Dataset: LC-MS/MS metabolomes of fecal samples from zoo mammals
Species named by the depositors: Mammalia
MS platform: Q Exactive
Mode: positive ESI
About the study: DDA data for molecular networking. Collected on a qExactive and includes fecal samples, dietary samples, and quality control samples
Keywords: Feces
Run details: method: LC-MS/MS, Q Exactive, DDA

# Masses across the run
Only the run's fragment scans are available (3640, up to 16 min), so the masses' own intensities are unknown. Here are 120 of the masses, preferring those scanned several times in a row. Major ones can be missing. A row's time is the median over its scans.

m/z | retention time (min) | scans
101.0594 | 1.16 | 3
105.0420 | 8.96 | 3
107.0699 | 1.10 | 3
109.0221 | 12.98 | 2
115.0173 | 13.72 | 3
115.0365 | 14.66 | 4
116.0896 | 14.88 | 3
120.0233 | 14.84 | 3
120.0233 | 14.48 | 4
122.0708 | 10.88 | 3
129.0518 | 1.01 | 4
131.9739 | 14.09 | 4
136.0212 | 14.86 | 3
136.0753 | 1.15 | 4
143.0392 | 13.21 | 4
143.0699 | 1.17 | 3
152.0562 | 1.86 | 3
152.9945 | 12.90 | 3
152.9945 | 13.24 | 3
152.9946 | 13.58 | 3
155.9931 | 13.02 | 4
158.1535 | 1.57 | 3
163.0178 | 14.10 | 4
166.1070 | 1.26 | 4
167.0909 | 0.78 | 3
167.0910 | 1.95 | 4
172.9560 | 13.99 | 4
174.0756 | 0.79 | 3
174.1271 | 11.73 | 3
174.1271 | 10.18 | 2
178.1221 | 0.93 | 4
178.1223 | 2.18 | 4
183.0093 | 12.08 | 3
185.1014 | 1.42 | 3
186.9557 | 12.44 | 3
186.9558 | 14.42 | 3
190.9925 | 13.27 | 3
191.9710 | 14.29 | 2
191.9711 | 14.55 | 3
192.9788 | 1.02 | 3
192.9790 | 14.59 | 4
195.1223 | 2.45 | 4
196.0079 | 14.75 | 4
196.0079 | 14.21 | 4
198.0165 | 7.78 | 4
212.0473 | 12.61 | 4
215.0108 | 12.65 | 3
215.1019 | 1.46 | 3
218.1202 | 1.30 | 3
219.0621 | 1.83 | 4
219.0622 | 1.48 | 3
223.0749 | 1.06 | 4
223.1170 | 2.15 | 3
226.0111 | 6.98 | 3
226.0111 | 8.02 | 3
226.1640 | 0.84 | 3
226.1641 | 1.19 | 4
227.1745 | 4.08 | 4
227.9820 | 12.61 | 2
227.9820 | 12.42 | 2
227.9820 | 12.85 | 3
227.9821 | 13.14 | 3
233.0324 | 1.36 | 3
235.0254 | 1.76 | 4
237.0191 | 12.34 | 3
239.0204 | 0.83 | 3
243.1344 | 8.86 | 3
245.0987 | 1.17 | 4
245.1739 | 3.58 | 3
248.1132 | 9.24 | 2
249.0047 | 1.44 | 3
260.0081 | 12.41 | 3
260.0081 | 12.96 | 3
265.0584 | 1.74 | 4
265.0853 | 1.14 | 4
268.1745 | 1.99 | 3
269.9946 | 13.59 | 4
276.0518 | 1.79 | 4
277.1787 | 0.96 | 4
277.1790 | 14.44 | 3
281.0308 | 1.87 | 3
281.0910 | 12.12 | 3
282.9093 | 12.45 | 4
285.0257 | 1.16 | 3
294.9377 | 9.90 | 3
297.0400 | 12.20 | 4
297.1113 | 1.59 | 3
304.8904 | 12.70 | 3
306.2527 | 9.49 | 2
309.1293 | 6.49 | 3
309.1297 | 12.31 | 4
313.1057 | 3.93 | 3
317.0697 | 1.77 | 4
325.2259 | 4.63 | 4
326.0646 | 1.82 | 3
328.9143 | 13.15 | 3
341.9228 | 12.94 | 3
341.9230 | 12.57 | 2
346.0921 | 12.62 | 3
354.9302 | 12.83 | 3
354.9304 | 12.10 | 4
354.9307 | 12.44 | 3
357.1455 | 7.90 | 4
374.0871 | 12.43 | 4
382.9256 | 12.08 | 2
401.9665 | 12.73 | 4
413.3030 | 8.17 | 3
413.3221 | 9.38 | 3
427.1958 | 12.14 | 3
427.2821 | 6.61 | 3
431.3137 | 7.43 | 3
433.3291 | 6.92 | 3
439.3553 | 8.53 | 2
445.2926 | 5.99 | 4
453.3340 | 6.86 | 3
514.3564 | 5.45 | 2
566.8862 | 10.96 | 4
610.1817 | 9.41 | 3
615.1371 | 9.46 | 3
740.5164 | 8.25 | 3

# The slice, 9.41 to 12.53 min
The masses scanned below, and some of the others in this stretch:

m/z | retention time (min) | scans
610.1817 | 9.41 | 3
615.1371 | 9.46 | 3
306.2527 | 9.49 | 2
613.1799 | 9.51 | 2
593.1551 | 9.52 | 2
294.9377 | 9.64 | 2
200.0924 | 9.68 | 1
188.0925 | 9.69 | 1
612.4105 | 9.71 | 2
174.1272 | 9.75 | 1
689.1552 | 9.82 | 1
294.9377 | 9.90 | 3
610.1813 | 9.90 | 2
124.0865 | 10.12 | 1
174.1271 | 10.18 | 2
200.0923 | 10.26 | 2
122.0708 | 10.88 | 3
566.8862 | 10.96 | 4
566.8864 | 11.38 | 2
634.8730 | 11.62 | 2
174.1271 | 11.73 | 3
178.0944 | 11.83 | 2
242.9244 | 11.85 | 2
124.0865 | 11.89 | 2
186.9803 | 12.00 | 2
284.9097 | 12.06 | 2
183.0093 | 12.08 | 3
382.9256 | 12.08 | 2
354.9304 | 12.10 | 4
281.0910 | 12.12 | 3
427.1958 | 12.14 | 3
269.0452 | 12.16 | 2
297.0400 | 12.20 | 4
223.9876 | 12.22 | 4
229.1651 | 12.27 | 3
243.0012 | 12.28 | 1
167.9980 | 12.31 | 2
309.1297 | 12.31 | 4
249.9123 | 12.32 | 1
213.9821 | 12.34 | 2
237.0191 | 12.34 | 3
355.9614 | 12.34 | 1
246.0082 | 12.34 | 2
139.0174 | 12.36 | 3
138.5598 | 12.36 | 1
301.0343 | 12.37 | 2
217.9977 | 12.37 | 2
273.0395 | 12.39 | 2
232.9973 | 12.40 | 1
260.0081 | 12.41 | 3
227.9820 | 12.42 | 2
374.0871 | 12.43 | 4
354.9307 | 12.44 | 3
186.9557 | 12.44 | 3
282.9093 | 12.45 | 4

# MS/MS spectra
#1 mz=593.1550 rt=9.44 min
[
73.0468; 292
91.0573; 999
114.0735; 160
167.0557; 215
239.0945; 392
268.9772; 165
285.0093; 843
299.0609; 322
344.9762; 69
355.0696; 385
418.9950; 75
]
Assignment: Likely siloxane background ion. (p = 0.95)

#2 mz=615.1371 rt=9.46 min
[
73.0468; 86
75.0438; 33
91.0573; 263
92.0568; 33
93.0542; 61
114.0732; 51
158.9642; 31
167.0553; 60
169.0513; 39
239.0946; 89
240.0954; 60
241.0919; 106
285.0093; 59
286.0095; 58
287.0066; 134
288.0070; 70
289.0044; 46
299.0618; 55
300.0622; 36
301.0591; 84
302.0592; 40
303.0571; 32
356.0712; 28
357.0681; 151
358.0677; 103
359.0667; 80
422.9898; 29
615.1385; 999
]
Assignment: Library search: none. No formula scored well. Low-mass fragments fit 93.0542 C3H9O3+, 75.0438 C3H7O2+.

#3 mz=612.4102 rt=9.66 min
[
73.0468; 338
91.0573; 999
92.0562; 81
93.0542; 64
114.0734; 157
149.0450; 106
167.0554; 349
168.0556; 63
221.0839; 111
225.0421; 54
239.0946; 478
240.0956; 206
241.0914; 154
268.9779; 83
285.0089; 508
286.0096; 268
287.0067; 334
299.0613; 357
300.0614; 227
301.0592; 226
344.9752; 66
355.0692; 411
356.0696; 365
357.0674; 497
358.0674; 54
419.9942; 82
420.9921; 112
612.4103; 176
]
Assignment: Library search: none. No formula scored well. Low-mass fragments fit 168.0556 C10H6N3+, 93.0542 C3H9O3+.

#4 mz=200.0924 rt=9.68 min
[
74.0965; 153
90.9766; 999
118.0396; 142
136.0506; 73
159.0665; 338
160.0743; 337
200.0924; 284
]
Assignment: Tentative composition C10H10N5+. The call may need more than this one scan. Some main peaks are unassigned, so the spectrum may be mixed.

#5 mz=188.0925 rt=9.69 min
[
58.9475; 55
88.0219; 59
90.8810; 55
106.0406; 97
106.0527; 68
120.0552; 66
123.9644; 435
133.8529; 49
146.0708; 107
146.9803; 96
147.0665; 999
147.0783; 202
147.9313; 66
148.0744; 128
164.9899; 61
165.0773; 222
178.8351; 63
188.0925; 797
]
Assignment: Composition C9H10N5+; not identified further. This scan alone may not settle the call. (p = 0.97).
Assigned peaks:
  m/z 106.0406 C5H4N3+
  m/z 120.0552 C6H6N3+
  m/z 146.0708 C8H8N3+
  m/z 147.0665 C7H7N4+
  m/z 147.0783 C8H9N3+•
  m/z 148.0744 C7H8N4+•
  m/z 188.0925 precursor

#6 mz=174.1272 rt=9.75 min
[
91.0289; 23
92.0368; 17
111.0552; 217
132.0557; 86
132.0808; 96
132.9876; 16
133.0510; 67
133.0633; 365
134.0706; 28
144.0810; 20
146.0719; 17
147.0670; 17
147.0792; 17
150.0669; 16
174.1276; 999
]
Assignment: Tentative composition C12H16N+.

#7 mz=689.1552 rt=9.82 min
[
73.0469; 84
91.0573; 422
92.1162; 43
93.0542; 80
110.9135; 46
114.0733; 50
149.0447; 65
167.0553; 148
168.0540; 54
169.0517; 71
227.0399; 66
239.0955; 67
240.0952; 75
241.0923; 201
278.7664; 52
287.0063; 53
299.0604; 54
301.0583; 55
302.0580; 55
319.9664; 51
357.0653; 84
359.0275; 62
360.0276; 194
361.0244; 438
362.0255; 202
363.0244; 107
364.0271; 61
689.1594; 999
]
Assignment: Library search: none. No formula scored well. Low-mass fragments fit 149.0447 C5H9O5+, 93.0542 C3H9O3+.

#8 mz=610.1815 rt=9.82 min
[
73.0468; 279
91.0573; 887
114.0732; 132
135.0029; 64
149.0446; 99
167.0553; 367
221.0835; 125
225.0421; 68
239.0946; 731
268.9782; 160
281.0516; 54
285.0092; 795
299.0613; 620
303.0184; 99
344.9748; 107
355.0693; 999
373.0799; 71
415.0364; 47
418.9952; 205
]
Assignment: Likely siloxane background ion. (p = 0.95)

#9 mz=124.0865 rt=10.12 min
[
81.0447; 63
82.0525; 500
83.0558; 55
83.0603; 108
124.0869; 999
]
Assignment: C6H10N3+; most likely C6H9N3 as [M+H]+. No structure assigned. (p = 0.84).
Assigned peaks:
  m/z 81.0447 C4H5N2+
  m/z 83.0603 C4H7N2+
  m/z 124.0869 precursor

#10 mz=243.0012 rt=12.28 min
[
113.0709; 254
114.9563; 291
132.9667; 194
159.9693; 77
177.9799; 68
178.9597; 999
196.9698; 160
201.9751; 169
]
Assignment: Likely inorganic or metal-containing ion. (p = 0.80)

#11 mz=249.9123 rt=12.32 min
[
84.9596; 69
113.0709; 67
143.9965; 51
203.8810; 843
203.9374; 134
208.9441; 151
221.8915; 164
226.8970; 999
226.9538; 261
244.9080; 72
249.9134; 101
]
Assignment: Likely inorganic or metal-containing ion. (p = 0.80)

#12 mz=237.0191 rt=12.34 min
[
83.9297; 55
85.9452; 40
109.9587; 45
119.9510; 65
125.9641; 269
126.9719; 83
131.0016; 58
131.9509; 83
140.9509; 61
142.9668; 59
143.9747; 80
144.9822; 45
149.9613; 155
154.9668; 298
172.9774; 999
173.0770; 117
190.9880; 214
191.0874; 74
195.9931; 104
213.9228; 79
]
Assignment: Likely inorganic or metal-containing ion. (p = 0.80)

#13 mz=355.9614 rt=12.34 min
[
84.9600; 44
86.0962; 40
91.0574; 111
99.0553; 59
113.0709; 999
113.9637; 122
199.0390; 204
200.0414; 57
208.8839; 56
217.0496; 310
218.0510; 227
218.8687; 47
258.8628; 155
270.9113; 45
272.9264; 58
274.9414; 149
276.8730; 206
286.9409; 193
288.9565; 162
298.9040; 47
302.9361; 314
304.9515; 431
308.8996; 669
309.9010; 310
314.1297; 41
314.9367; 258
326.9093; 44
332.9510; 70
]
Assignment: Likely inorganic or metal-containing ion. (p = 0.80)

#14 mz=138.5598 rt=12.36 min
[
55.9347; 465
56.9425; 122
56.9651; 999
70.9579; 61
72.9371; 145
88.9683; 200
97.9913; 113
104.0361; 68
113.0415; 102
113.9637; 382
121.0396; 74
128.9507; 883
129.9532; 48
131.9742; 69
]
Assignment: Likely inorganic or metal-containing ion. (p = 0.80)

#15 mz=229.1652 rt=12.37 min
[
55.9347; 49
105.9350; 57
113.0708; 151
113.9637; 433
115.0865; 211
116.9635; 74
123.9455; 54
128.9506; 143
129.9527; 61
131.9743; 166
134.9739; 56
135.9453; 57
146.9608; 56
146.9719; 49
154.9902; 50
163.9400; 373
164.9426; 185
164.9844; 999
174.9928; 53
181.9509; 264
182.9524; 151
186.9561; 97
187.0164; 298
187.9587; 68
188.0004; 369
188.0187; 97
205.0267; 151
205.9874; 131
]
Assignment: Composition C10H21N4O2+; not identified further. This scan alone may not settle the call. Some main peaks are unassigned, so the spectrum may be mixed.

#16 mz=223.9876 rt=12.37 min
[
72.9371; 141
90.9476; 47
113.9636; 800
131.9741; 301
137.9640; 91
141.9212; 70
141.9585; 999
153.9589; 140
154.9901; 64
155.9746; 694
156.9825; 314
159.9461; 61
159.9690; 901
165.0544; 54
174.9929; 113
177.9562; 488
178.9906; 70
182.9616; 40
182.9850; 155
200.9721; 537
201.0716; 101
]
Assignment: Likely inorganic or metal-containing ion. (p = 0.80)

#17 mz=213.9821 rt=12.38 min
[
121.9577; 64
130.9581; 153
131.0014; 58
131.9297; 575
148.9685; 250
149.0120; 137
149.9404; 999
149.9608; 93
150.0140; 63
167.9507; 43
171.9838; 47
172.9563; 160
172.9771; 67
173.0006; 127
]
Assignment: Likely inorganic or metal-containing ion. (p = 0.80)

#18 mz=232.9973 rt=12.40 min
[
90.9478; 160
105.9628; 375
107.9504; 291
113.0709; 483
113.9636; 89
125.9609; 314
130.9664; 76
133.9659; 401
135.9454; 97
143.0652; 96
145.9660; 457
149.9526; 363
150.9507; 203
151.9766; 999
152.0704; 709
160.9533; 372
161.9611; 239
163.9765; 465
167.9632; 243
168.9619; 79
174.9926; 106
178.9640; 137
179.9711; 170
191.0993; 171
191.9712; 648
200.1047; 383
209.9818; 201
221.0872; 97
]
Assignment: Likely inorganic or metal-containing ion. (p = 0.80)

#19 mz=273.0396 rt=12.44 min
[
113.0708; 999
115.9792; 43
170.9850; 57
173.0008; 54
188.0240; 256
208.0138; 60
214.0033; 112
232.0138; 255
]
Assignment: Reads as iron adduct ion (FeC8H15N3O4+). (p = 0.88)

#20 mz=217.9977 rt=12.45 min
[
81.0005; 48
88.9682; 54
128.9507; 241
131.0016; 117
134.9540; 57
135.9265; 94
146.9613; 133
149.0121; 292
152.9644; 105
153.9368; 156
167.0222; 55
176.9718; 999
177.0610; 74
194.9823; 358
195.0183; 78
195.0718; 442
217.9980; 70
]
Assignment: Likely inorganic or metal-containing ion. This scan alone may not settle the call. (p = 0.78)

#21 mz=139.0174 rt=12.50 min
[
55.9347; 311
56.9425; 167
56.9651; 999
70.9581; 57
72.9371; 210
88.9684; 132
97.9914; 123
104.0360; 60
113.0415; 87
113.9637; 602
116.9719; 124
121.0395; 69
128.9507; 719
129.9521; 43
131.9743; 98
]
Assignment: Likely inorganic or metal-containing ion. (p = 0.80)

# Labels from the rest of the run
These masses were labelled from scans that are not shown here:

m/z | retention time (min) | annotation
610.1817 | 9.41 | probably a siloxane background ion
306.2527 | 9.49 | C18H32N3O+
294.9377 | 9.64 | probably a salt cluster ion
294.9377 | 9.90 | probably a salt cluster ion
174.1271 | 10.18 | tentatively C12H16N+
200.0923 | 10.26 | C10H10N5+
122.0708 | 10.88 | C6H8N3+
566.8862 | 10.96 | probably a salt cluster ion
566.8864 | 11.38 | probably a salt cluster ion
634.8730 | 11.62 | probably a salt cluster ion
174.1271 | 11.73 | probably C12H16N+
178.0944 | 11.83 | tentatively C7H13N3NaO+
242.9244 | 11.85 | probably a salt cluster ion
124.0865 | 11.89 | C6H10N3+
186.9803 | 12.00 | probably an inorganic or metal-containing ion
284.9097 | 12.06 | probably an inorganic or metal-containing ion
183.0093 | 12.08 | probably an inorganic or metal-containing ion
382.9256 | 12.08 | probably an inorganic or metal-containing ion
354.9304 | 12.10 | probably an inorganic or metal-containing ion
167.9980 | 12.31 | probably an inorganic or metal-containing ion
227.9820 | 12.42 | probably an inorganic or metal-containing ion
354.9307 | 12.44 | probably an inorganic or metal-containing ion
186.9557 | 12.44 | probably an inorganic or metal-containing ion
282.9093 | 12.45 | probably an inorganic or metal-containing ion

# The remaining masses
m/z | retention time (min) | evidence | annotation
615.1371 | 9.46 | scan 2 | not assigned
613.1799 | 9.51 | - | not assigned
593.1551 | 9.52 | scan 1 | probably a siloxane background ion
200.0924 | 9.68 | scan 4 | tentatively C10H10N5+ (the spectrum may be mixed)
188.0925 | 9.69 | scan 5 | probably C9H10N5+
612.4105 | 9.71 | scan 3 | not assigned
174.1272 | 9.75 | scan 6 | tentatively C12H16N+
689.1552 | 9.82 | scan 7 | not assigned
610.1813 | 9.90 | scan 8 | probably a siloxane background ion
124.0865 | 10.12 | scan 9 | probably C6H9N3 [M+H]+
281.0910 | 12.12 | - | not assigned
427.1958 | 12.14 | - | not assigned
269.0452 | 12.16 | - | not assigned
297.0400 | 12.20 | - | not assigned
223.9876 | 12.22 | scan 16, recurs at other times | probably an inorganic or metal-containing ion (perhaps background, or a peak's tail)
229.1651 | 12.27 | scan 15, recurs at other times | probably C10H21N4O2+ (the spectrum may be mixed) (perhaps background, or a peak's tail)
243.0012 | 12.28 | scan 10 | probably an inorganic or metal-containing ion
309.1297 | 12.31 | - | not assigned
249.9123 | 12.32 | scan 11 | probably an inorganic or metal-containing ion
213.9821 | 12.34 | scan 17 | probably an inorganic or metal-containing ion
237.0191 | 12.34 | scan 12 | probably an inorganic or metal-containing ion
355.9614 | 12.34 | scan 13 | probably an inorganic or metal-containing ion
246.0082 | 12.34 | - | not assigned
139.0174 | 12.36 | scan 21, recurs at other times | probably an inorganic or metal-containing ion (perhaps background, or a peak's tail)
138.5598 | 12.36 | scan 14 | probably an inorganic or metal-containing ion
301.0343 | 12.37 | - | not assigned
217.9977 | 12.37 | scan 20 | probably an inorganic or metal-containing ion
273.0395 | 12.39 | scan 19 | probably an iron adduct ion
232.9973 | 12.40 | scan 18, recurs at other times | probably an inorganic or metal-containing ion (perhaps background, or a peak's tail)
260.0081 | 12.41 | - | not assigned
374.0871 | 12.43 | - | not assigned